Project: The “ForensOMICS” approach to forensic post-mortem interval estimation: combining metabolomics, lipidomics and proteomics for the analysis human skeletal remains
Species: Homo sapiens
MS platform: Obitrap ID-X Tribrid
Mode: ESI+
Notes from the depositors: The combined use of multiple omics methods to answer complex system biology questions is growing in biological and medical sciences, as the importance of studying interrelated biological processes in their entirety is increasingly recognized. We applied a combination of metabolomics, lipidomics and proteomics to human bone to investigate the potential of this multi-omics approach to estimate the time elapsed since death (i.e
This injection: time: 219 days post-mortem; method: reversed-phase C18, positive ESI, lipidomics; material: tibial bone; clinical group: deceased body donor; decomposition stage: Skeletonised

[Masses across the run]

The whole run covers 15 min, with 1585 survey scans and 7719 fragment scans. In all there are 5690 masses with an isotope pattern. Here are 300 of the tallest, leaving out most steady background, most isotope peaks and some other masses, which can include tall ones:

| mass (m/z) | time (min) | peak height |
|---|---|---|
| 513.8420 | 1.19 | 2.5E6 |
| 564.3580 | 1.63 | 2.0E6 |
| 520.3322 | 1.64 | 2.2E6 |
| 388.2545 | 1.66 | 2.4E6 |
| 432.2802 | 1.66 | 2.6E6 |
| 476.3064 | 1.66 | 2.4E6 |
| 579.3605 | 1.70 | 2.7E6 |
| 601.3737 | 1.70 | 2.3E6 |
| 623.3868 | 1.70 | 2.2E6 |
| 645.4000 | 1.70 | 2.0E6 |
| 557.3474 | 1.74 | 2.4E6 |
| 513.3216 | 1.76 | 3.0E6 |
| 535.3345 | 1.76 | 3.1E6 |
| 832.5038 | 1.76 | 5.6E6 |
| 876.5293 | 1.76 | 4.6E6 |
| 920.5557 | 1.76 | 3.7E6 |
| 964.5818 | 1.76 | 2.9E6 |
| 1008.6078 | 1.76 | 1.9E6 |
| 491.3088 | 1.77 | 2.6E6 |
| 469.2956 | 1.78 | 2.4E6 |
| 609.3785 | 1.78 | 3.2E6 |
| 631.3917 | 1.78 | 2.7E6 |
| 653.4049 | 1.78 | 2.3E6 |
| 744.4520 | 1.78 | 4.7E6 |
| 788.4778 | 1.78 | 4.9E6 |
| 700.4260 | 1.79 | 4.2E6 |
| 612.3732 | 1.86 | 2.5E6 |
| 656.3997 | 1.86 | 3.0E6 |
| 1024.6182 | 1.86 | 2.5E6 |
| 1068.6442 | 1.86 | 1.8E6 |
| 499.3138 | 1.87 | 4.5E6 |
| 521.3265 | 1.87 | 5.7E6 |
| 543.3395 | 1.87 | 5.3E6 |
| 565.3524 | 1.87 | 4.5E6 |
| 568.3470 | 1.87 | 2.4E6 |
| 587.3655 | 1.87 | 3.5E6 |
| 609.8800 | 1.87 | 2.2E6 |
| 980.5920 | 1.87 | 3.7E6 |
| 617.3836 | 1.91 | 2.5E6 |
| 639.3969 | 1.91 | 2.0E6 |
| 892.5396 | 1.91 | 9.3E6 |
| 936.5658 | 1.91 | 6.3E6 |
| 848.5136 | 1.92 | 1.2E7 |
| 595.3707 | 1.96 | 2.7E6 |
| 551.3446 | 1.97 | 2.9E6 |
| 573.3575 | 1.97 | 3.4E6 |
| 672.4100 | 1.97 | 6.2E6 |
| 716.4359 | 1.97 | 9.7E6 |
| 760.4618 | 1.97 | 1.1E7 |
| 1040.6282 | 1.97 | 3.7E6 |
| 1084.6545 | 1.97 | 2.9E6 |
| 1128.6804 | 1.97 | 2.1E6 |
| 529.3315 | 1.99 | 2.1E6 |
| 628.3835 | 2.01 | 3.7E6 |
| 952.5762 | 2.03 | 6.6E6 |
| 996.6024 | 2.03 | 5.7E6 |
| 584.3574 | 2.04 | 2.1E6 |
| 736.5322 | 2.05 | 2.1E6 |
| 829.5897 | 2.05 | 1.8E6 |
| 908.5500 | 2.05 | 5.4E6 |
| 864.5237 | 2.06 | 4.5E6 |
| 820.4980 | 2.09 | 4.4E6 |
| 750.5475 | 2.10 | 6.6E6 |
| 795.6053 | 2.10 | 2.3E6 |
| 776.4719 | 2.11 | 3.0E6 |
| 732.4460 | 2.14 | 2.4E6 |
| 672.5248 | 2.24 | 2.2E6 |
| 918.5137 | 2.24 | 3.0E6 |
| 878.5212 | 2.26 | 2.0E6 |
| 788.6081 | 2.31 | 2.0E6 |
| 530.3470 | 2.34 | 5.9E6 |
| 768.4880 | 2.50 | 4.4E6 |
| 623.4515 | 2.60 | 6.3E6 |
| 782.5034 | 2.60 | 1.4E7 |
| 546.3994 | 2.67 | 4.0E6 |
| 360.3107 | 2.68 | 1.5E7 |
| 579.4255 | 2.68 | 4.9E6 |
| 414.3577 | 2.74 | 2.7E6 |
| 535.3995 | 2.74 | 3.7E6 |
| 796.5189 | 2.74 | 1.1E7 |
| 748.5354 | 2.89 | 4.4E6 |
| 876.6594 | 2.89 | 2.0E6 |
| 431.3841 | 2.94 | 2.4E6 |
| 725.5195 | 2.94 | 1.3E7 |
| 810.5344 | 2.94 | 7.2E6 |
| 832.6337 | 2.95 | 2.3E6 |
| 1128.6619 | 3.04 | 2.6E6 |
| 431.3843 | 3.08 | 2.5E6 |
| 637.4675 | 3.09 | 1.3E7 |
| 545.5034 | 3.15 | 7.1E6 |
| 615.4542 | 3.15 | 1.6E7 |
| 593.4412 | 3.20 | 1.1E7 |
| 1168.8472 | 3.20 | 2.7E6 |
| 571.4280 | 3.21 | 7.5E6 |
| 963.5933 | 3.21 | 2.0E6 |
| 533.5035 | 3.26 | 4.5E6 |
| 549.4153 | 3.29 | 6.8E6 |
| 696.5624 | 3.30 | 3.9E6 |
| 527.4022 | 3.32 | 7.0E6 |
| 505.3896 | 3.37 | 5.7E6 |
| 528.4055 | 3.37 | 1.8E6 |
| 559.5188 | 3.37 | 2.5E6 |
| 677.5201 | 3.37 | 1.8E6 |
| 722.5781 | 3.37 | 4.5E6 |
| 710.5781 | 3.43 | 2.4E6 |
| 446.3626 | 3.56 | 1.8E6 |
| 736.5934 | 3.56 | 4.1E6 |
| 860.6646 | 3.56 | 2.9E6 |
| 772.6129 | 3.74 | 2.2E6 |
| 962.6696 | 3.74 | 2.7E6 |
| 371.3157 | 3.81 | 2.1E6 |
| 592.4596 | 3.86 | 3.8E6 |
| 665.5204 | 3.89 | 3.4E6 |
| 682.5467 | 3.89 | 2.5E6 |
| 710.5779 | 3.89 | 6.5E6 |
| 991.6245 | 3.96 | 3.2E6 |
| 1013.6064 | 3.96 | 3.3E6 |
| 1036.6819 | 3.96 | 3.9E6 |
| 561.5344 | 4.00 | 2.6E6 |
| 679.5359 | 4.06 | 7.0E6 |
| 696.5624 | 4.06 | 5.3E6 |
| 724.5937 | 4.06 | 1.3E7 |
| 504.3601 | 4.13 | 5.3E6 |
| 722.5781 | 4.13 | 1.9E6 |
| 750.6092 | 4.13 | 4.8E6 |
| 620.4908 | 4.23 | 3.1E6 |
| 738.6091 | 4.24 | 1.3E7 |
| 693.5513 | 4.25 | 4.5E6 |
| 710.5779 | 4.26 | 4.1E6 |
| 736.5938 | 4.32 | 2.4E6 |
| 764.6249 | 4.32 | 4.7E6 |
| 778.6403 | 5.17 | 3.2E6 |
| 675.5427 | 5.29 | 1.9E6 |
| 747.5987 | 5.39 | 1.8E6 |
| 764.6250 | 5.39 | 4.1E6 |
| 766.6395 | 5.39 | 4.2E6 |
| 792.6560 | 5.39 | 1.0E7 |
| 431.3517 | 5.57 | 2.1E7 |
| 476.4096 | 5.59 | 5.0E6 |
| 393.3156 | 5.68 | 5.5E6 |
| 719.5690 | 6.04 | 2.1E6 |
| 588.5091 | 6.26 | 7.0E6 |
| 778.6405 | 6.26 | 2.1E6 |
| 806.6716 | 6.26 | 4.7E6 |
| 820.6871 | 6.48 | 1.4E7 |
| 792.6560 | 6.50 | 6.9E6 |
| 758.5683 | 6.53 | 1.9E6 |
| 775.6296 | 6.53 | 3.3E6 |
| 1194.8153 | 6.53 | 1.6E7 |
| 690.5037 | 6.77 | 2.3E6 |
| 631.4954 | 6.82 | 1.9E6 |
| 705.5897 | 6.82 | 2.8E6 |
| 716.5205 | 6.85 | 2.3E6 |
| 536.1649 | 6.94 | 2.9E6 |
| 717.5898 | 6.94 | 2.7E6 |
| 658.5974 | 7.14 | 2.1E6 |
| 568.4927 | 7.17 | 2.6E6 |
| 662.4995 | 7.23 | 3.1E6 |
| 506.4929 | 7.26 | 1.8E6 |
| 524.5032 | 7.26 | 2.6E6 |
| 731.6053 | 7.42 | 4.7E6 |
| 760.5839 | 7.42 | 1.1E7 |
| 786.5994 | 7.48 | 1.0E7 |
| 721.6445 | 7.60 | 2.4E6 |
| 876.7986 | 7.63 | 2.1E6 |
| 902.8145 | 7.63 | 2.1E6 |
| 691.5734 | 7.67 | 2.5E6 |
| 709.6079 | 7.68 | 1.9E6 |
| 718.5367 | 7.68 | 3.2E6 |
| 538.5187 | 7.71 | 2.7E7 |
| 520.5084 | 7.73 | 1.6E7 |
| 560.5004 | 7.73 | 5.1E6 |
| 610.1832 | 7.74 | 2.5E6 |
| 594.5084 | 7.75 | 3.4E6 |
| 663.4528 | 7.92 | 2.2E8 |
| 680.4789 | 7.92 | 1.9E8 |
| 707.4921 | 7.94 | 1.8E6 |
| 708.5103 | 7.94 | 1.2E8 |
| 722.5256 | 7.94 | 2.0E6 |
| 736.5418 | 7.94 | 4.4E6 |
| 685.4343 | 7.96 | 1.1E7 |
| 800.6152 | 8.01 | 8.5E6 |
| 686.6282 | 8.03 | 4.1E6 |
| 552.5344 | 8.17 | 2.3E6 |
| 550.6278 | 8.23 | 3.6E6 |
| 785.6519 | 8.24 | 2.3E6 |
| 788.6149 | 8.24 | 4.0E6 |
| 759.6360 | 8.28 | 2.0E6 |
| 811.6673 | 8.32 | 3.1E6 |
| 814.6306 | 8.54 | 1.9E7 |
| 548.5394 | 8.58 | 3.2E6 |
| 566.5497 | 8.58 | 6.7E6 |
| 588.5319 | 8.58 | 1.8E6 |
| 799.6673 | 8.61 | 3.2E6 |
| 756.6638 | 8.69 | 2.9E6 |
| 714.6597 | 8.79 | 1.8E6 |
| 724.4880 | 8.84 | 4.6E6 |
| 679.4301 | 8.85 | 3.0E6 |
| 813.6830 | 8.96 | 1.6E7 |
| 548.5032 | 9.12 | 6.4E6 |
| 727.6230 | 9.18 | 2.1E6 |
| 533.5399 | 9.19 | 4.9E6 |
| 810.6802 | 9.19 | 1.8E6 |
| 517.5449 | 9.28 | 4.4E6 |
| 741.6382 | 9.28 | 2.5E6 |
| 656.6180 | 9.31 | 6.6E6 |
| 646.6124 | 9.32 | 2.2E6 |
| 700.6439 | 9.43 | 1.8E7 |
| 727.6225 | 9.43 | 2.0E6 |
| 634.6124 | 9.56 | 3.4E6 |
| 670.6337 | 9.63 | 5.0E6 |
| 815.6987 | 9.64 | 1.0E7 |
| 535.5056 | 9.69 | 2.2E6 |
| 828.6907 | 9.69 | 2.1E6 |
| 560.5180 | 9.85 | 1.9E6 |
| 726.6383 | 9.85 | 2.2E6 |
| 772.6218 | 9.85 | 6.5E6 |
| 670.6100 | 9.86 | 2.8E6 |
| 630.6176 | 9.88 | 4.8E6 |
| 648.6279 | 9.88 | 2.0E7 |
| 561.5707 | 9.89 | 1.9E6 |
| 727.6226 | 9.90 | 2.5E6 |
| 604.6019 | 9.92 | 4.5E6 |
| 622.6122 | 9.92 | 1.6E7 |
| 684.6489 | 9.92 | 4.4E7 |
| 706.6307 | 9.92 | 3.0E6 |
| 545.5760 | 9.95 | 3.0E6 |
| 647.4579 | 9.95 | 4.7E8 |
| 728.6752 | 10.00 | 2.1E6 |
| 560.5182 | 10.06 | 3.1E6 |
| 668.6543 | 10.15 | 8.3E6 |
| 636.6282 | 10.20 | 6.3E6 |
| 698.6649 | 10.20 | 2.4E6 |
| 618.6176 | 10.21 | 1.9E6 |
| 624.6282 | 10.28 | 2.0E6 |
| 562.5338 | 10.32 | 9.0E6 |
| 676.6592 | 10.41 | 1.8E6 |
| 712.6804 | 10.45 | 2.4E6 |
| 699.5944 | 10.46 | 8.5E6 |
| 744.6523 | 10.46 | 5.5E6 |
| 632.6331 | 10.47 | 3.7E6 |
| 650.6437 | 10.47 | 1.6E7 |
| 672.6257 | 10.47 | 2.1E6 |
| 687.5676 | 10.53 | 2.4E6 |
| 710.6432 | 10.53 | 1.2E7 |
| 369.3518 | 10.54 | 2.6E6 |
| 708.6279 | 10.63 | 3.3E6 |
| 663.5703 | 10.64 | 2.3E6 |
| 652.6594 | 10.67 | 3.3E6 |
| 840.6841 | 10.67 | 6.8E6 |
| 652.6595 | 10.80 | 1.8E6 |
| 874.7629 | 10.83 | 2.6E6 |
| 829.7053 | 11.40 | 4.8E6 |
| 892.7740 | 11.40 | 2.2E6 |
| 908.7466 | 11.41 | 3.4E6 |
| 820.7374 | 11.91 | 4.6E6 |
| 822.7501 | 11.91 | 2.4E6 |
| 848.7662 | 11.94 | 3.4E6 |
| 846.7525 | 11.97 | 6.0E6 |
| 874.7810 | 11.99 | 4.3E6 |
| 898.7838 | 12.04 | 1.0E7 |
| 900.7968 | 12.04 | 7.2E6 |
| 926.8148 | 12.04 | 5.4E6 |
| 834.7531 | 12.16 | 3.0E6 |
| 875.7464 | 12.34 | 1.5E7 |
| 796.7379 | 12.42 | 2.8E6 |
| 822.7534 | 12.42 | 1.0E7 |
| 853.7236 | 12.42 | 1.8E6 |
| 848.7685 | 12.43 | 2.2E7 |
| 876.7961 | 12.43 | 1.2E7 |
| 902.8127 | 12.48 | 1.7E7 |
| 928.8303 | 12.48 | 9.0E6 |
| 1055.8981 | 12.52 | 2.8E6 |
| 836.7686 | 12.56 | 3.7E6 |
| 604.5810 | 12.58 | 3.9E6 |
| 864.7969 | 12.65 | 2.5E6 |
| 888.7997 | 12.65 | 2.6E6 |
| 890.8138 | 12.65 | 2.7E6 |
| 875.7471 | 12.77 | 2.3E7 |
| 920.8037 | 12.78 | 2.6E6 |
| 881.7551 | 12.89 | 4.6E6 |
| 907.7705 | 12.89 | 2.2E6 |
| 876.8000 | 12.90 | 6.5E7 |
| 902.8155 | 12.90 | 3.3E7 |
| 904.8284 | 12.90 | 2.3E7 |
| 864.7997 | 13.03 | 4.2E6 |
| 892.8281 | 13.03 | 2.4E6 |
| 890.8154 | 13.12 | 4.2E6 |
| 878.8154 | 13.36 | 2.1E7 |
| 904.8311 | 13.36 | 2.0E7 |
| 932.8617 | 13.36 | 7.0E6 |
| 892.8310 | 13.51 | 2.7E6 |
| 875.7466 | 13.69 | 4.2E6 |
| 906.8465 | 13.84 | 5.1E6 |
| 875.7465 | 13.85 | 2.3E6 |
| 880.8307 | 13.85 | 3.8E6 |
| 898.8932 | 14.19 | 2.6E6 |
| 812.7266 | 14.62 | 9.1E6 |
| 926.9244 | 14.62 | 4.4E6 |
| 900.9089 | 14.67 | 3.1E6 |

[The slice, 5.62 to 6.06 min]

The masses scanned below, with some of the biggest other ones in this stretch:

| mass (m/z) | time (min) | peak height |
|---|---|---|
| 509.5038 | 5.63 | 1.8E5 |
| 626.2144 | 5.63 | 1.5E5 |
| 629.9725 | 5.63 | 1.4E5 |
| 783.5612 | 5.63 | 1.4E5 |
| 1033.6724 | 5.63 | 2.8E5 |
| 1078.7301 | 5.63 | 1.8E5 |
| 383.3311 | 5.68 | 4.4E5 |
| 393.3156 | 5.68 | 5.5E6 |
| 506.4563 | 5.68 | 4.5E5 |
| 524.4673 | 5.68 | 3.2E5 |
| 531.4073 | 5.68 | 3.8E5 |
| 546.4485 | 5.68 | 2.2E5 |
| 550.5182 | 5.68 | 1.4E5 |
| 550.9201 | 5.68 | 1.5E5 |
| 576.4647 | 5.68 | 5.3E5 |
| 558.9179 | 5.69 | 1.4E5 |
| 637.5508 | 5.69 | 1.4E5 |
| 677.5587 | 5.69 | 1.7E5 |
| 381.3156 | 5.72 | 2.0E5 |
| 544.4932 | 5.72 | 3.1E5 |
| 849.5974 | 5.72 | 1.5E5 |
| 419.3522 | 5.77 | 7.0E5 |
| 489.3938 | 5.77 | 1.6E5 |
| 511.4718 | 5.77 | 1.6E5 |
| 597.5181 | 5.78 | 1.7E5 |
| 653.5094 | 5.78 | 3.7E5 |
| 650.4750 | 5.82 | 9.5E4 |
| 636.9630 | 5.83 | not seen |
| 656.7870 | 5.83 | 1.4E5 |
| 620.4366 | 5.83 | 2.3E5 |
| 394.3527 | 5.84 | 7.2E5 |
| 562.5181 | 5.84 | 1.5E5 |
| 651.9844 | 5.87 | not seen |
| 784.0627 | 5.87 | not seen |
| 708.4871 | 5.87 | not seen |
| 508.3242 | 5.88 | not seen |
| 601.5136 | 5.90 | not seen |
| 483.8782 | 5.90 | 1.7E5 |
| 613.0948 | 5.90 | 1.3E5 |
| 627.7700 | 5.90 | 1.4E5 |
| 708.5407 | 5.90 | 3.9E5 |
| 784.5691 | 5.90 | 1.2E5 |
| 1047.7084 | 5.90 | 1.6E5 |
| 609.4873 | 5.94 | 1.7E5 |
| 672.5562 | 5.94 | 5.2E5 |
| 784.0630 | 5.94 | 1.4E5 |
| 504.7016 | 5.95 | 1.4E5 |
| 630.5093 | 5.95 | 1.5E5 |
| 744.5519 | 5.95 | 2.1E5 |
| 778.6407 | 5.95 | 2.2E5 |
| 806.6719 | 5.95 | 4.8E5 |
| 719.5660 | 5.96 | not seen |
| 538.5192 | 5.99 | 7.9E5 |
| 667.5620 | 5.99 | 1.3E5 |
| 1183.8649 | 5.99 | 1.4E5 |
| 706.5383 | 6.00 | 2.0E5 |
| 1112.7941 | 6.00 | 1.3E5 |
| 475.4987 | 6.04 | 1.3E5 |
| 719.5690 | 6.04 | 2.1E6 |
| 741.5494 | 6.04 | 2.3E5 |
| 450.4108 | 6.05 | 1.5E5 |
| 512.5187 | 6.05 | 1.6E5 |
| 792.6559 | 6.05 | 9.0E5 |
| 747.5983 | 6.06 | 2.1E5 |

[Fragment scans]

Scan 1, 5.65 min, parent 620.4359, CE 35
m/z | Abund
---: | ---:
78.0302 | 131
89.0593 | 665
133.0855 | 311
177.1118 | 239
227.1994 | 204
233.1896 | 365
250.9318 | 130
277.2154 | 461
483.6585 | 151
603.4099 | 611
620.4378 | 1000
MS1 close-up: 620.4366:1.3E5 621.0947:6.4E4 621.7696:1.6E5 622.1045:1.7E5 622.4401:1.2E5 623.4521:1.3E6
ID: Ion C32H62NO10+, likely [M+NH4]+ of C32H58O10; structure open. Estimated probability 0.95.
Candidates for C32H58O10 [M+NH4]+, with the chance of each:
Igepal CA, CC(C)(C)CC(C)(C)c1ccc(OCCOCCOCCOCCOCCOCCOCCOCCOCCO)cc1: 36%
CCCCCCCCc1ccc(OCCOCCOCCOCCOCCOCCOCCOCCOCCO)cc1: 17%
CCCCCCCCc1ccccc1OCCOCCOCCOCCOCCOCCOCCOCCOCCO: 3%
something else: 44%
Assigned peaks:
m/z 620.4378 C32H62NO10+ precursor
m/z 603.4099 C32H59O10+ loss of NH3
m/z 277.2154 C18H29O2+
m/z 233.1896 C16H25O+
m/z 227.1994 C14H27O2+
m/z 177.1118 C8H17O4+
m/z 89.0593 C4H9O2+

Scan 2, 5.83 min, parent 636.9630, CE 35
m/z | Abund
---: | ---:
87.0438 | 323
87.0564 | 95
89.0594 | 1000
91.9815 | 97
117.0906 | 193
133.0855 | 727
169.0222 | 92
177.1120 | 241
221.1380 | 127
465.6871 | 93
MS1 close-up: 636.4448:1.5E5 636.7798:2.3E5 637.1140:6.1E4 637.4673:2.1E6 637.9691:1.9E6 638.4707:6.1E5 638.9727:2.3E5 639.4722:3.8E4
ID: By mass alone: 117.0906 C6H13O2+, 89.0594 C4H9O2+, 87.0438 C4H7O2+. Possible markers: 89.0594 (polyethylene glycol unit).

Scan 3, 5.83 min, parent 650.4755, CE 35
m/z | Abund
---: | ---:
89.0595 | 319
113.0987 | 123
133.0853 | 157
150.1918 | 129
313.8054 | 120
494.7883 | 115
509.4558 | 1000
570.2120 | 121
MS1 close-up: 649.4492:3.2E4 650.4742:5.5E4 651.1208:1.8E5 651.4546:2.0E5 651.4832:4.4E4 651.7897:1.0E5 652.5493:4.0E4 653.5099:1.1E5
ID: Best ion formula, uncertain: C34H69NO8P+. Estimated probability 0.80. Likely class: Glycerophospholipids. The spectrum may be mixed.
Assigned peaks:
m/z 509.4558 C32H61O4+ loss of C2H8NO4P

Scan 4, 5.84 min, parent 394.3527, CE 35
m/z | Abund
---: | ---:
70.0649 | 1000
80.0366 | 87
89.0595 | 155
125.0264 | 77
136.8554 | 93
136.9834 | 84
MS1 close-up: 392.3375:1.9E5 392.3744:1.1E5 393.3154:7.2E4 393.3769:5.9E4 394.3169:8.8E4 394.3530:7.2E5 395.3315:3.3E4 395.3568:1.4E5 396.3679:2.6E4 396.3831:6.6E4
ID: Best ion formula, uncertain: C21H48NO5+. Another ion of the same compound would help confirm this. Estimated probability 0.68.

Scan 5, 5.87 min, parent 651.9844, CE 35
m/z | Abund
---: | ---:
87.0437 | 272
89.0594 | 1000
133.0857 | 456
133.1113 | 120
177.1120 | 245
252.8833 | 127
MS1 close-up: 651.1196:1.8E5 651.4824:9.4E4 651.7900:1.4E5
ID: By mass alone: 89.0594 C4H9O2+, 87.0437 C4H7O2+. Possible markers: 89.0594 (polyethylene glycol unit).

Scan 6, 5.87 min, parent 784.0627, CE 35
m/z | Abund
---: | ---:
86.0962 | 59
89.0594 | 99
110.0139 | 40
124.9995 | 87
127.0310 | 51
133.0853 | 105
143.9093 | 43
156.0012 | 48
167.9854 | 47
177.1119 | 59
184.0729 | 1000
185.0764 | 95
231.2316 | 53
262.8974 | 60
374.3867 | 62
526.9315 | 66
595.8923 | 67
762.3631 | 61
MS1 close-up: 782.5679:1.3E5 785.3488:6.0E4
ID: By mass alone: 89.0594 C4H9O2+, 86.0962 C5H12N+.

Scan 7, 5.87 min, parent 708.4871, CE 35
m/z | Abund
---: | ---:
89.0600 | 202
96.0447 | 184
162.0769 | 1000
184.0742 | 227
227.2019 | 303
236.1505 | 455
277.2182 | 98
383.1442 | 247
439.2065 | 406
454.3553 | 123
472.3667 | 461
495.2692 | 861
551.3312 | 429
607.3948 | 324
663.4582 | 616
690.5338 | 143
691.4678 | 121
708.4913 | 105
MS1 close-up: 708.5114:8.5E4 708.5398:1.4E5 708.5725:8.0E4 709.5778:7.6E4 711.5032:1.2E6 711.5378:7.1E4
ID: By mass alone: 162.0769 C7H8N5+, 89.0600 C4H9O2+. Possible markers: 89.0600 (polyethylene glycol unit).

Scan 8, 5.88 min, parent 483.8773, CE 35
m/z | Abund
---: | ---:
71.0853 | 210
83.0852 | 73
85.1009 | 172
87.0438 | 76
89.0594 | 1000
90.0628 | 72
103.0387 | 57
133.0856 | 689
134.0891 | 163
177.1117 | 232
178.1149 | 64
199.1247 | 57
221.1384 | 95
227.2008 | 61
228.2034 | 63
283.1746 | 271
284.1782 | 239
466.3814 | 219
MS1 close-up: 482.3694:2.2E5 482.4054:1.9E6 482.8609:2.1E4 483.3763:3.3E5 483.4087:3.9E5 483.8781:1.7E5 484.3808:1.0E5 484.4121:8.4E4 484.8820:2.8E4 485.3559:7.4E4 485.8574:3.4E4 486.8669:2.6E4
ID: By mass alone: 103.0387 C4H7O3+, 89.0594 C4H9O2+, 87.0438 C4H7O2+, 85.1009 C6H13+, 83.0852 C6H11+, 71.0853 C5H11+. Possible markers: 89.0594 (polyethylene glycol unit). The spectrum may be mixed.

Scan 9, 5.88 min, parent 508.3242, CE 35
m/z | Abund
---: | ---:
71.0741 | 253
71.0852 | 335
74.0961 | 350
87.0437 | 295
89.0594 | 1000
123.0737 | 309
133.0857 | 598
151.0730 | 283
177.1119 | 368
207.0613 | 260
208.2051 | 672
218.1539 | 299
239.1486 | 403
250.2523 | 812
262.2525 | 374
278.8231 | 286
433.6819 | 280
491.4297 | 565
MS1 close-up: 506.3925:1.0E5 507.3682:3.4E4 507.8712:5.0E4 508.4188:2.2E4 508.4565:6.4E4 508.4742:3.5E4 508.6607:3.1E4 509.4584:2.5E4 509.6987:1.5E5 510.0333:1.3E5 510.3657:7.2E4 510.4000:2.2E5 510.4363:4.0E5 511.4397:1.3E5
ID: Best ion formula, uncertain: C26H47NNaO7+. Estimated probability 0.79.
Assigned peaks:
m/z 262.2525 C18H32N+
m/z 250.2523 C17H32N+
m/z 239.1486 C10H23O6+
m/z 218.1539 C14H20NO+
m/z 208.2051 C14H26N+
m/z 207.0613 C9H12NaO4+
m/z 151.0730 C7H12NaO2+
m/z 87.0437 C4H7O2+
m/z 74.0961 C4H12N+
m/z 71.0852 C5H11+

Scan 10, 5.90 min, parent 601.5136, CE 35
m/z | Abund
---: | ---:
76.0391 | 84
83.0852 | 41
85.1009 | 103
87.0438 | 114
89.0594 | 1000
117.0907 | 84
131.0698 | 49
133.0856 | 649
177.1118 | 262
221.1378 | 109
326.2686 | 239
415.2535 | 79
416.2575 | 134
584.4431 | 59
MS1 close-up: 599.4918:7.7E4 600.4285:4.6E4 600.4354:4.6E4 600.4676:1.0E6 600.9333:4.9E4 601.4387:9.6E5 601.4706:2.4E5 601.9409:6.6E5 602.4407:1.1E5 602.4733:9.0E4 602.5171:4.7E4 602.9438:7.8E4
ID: By mass alone: 117.0907 C6H13O2+, 89.0594 C4H9O2+, 87.0438 C4H7O2+, 85.1009 C6H13+, 76.0391 C2H6NO2+. Possible markers: 89.0594 (polyethylene glycol unit).

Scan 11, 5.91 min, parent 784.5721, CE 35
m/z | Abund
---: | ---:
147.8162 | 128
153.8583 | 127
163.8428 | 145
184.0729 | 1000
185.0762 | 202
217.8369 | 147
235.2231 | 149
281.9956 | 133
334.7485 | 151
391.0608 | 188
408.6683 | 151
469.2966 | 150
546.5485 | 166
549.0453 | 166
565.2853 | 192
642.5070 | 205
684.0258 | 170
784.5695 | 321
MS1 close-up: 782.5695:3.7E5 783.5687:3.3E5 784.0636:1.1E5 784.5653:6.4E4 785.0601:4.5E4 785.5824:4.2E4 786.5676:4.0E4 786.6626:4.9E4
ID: No confident match or formula. The spectrum may be mixed.

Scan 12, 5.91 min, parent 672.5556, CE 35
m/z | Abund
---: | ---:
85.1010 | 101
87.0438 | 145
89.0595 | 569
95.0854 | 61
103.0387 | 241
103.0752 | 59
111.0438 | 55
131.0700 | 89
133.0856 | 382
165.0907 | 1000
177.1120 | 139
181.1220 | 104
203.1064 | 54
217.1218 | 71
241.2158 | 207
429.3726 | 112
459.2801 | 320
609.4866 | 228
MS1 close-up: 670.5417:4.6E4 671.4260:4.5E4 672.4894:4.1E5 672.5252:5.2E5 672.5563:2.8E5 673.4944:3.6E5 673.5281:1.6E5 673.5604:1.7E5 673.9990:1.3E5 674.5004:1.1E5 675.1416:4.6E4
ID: By mass alone: 165.0907 C10H13O2+, 131.0700 C6H11O3+, 111.0438 C6H7O2+, 103.0752 C5H11O2+, 103.0387 C4H7O3+, 95.0854 C7H11+, 89.0595 C4H9O2+, 87.0438 C4H7O2+, 85.1010 C6H13+. Possible markers: 89.0595 (polyethylene glycol unit). The spectrum may be mixed.

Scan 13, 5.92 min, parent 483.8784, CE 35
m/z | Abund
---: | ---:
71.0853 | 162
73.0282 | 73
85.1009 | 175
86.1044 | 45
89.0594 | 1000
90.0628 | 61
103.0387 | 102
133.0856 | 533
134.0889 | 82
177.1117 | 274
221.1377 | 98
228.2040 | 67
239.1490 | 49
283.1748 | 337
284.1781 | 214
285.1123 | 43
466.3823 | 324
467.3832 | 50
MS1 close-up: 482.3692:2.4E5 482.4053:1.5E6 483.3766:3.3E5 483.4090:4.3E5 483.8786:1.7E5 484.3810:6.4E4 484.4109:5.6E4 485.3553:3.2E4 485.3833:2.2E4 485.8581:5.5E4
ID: By mass alone: 103.0387 C4H7O3+, 89.0594 C4H9O2+, 85.1009 C6H13+, 73.0282 C3H5O2+, 71.0853 C5H11+. Possible markers: 89.0594 (polyethylene glycol unit). The spectrum may be mixed.

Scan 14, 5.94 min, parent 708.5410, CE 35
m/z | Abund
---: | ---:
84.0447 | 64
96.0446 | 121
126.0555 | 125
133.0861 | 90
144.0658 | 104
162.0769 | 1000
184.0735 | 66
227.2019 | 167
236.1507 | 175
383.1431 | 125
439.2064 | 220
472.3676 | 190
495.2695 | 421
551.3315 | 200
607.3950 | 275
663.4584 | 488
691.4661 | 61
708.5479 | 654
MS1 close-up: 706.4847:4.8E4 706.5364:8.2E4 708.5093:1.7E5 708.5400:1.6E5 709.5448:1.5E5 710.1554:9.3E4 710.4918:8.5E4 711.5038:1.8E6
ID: By mass alone: 162.0769 C7H8N5+, 96.0446 C5H6NO+. The spectrum may be mixed.

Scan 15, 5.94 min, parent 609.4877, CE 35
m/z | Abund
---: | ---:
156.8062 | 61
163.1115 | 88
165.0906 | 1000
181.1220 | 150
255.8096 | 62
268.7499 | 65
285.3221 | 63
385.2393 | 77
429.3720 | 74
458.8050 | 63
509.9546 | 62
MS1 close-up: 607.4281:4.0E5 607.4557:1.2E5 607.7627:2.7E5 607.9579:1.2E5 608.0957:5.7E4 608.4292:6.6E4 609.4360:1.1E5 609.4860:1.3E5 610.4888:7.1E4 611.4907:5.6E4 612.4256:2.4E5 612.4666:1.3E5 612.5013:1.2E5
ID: The ion is C40H65O4+. Estimated probability 0.92.
Assigned peaks:
m/z 429.3720 C29H49O2+ loss of C11H16O2
m/z 181.1220 C11H17O2+
m/z 165.0906 C10H13O2+
m/z 163.1115 C11H15O+

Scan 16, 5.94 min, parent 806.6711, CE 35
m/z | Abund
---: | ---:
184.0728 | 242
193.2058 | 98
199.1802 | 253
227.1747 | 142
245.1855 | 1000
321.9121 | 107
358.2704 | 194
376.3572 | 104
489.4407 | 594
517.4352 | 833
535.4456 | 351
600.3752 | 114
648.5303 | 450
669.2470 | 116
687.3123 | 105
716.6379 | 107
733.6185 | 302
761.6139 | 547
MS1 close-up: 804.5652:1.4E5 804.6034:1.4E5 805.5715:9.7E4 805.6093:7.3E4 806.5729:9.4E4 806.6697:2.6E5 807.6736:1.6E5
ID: Mass differences fit C2H7N to 761.6139.

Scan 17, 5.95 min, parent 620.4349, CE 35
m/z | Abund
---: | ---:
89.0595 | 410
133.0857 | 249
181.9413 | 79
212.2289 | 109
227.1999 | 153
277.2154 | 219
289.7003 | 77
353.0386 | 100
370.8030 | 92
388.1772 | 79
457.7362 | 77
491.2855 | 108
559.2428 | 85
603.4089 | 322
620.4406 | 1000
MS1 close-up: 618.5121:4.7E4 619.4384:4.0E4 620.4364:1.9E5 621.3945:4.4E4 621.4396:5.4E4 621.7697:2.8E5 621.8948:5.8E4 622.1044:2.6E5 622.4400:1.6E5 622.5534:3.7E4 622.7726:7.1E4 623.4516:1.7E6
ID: Mass differences fit NH3 to 603.4089. By mass alone: 89.0595 C4H9O2+. Possible markers: 89.0595 (polyethylene glycol unit).

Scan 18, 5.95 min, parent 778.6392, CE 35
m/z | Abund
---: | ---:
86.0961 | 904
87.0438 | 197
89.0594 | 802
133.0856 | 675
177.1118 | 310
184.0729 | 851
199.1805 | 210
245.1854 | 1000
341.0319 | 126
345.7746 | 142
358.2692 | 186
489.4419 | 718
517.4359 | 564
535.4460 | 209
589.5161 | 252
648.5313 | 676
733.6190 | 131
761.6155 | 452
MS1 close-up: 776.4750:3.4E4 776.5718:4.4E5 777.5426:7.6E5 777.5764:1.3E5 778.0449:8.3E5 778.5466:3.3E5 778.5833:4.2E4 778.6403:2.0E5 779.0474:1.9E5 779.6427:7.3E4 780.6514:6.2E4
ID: By mass alone: 89.0594 C4H9O2+, 87.0438 C4H7O2+, 86.0961 C5H12N+. Possible markers: 89.0594 (polyethylene glycol unit). The spectrum may be mixed.

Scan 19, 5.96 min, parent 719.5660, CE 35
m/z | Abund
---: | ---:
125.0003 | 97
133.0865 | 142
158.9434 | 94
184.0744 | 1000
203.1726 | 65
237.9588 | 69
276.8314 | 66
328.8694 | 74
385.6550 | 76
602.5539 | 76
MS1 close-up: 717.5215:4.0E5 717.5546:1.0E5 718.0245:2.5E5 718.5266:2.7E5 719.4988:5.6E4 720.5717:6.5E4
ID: Ion C39H80N2O7P+, likely [M+H]+ of C39H79N2O7P; structure open. A better scan would help confirm this. Estimated probability 0.80.
Assigned peaks:
m/z 125.0003 C2H6O4P+

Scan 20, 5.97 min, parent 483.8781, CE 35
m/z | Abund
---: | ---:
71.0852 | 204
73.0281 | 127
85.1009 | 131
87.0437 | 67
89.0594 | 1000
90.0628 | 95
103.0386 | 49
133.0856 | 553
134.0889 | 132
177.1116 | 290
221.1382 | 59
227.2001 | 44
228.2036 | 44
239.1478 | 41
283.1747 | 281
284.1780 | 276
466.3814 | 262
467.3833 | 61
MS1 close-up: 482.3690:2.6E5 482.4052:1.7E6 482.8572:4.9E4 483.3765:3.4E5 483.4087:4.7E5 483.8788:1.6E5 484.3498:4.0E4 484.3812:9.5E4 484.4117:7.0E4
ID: By mass alone: 89.0594 C4H9O2+, 87.0437 C4H7O2+, 85.1009 C6H13+, 73.0281 C3H5O2+, 71.0852 C5H11+. Possible markers: 89.0594 (polyethylene glycol unit). The spectrum may be mixed.

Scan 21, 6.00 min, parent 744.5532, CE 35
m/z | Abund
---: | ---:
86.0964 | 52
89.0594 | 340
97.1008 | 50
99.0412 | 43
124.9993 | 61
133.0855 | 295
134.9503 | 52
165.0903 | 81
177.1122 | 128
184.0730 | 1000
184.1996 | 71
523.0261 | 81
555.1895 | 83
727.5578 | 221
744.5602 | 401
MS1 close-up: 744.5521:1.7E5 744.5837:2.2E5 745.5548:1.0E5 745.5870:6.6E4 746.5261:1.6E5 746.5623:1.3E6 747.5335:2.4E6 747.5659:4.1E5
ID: Ion C41H79NO8P+, likely [M+H]+ of C41H78NO8P; structure open. Estimated probability 0.84. Likely class: Glycerophospholipids. The spectrum may be mixed.
Assigned peaks:
m/z 744.5602 C41H79NO8P+ precursor
m/z 184.0730 C5H15NO4P+
m/z 165.0903 C10H13O2+
m/z 124.9993 C2H6O4P+
m/z 97.1008 C7H13+
m/z 86.0964 C5H12N+

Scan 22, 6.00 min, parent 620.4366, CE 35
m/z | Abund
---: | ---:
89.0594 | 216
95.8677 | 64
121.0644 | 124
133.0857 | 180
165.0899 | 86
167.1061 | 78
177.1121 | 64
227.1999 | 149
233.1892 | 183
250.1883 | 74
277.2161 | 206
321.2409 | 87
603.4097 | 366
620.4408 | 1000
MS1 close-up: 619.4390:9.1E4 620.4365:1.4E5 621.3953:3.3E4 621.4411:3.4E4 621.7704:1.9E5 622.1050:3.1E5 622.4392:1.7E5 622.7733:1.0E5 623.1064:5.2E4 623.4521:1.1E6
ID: Mass differences fit NH3 to 603.4097. By mass alone: 121.0644 C8H9O+, 89.0594 C4H9O2+. Possible markers: 89.0594 (polyethylene glycol unit). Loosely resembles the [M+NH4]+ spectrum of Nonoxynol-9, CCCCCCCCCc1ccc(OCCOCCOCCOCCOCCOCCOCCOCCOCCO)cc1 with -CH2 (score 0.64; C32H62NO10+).

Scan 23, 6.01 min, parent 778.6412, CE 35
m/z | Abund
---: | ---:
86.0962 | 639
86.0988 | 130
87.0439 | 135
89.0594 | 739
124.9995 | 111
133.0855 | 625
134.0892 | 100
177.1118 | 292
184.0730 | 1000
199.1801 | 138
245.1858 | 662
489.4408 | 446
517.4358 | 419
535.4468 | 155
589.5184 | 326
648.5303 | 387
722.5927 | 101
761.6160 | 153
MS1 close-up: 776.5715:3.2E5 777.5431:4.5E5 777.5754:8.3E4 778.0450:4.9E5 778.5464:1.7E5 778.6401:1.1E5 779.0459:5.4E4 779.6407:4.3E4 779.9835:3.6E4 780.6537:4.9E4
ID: By mass alone: 89.0594 C4H9O2+, 87.0439 C4H7O2+, 86.0962 C5H12N+. Possible markers: 89.0594 (polyethylene glycol unit). The spectrum may be mixed.

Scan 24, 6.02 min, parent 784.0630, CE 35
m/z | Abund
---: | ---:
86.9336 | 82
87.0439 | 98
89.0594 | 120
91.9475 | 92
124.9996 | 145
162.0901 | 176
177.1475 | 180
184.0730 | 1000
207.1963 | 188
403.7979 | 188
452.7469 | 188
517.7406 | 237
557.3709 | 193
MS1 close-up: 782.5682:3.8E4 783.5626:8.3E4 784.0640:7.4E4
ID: By mass alone: 89.0594 C4H9O2+, 87.0439 C4H7O2+. The spectrum may be mixed.

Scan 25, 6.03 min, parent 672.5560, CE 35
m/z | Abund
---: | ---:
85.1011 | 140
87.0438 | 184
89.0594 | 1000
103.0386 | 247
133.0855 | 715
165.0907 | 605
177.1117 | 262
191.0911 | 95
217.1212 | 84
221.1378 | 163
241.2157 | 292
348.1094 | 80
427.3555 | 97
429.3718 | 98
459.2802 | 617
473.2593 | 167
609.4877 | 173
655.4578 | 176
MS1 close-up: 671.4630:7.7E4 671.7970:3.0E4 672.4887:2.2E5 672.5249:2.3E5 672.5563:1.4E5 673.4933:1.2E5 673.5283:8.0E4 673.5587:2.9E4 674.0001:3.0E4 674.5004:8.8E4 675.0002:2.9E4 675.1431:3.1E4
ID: Best ion formula, uncertain: C39H76NO7+. The spectrum may be mixed.

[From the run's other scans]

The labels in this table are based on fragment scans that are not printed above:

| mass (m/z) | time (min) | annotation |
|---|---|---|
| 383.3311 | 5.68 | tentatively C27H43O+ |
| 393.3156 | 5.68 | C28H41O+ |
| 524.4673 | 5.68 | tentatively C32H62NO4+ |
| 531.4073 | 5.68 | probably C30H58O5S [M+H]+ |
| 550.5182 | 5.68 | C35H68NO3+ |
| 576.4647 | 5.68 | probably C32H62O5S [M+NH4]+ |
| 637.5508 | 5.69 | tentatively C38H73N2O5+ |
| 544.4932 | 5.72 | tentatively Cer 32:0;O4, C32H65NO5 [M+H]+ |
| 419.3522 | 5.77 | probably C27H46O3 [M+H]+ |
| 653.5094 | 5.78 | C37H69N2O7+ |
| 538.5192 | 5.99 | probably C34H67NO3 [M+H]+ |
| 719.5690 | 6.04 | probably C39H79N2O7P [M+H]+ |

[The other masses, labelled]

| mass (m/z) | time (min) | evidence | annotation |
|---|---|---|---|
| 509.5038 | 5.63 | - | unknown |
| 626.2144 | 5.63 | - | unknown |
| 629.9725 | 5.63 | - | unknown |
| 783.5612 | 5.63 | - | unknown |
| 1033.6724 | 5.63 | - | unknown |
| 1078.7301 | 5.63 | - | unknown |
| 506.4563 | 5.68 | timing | probably [M+H-H2O]+ of the molecule that gives 524.4673 (tentatively C32H61NO4) |
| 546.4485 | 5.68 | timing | probably [M+Na]+ of the molecule that gives 524.4673 (tentatively C32H61NO4) |
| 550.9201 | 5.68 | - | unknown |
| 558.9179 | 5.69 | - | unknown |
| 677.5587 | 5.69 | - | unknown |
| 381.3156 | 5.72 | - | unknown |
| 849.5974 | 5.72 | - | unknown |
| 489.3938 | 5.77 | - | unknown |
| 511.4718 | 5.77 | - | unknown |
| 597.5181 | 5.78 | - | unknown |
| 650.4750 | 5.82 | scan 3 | tentatively C34H69NO8P+ (the spectrum may be mixed) |
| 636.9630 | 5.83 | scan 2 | unknown |
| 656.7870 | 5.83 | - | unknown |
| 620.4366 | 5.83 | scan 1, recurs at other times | probably C32H58O10 [M+NH4]+ (perhaps background, or a peak's tail) |
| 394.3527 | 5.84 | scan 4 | tentatively C21H48NO5+ |
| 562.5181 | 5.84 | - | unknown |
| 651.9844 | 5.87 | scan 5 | unknown |
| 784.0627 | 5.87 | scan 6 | unknown |
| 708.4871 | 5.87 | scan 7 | unknown |
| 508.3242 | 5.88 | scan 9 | tentatively C26H47NNaO7+ (not in the survey scan, so doubtful) |
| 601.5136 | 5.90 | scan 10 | unknown |
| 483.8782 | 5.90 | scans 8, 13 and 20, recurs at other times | unknown (perhaps background, or a peak's tail) |
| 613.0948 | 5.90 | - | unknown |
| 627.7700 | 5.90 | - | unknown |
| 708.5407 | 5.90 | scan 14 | unknown |
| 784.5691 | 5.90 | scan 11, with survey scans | probably an isotope peak of 782.5685 |
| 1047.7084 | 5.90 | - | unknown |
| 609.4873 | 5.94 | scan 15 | C40H65O4+ |
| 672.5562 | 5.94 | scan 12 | unknown |
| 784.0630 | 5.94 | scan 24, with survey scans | probably an isotope peak of 783.5682 |
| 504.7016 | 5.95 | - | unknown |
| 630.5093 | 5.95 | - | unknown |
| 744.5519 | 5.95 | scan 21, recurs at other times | probably C41H78NO8P [M+H]+ (the spectrum may be mixed) (perhaps background, or a peak's tail) |
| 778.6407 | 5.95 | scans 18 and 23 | unknown |
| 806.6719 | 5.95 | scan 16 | unknown |
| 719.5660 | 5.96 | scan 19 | probably C39H79N2O7P [M+H]+ (not in the survey scan, so doubtful) |
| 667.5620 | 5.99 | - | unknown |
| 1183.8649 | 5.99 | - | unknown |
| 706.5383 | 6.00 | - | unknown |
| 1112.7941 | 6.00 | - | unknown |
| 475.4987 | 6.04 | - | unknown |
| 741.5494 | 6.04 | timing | probably [M+Na]+ of the molecule that gives 719.5690 (C39H79N2O7P) |
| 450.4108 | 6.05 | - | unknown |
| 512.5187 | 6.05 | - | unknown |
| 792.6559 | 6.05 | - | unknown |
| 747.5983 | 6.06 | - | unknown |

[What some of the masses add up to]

- At 5.68 min, 3 masses probably come from one molecule, C32H61NO4: 524.4673 [M+H]+, 546.4485 [M+Na]+ and 506.4563 [M+H-H2O]+.
- At 6.04 min, 2 masses probably come from one molecule, C39H79N2O7P: 719.5690 [M+H]+ and 741.5494 [M+Na]+.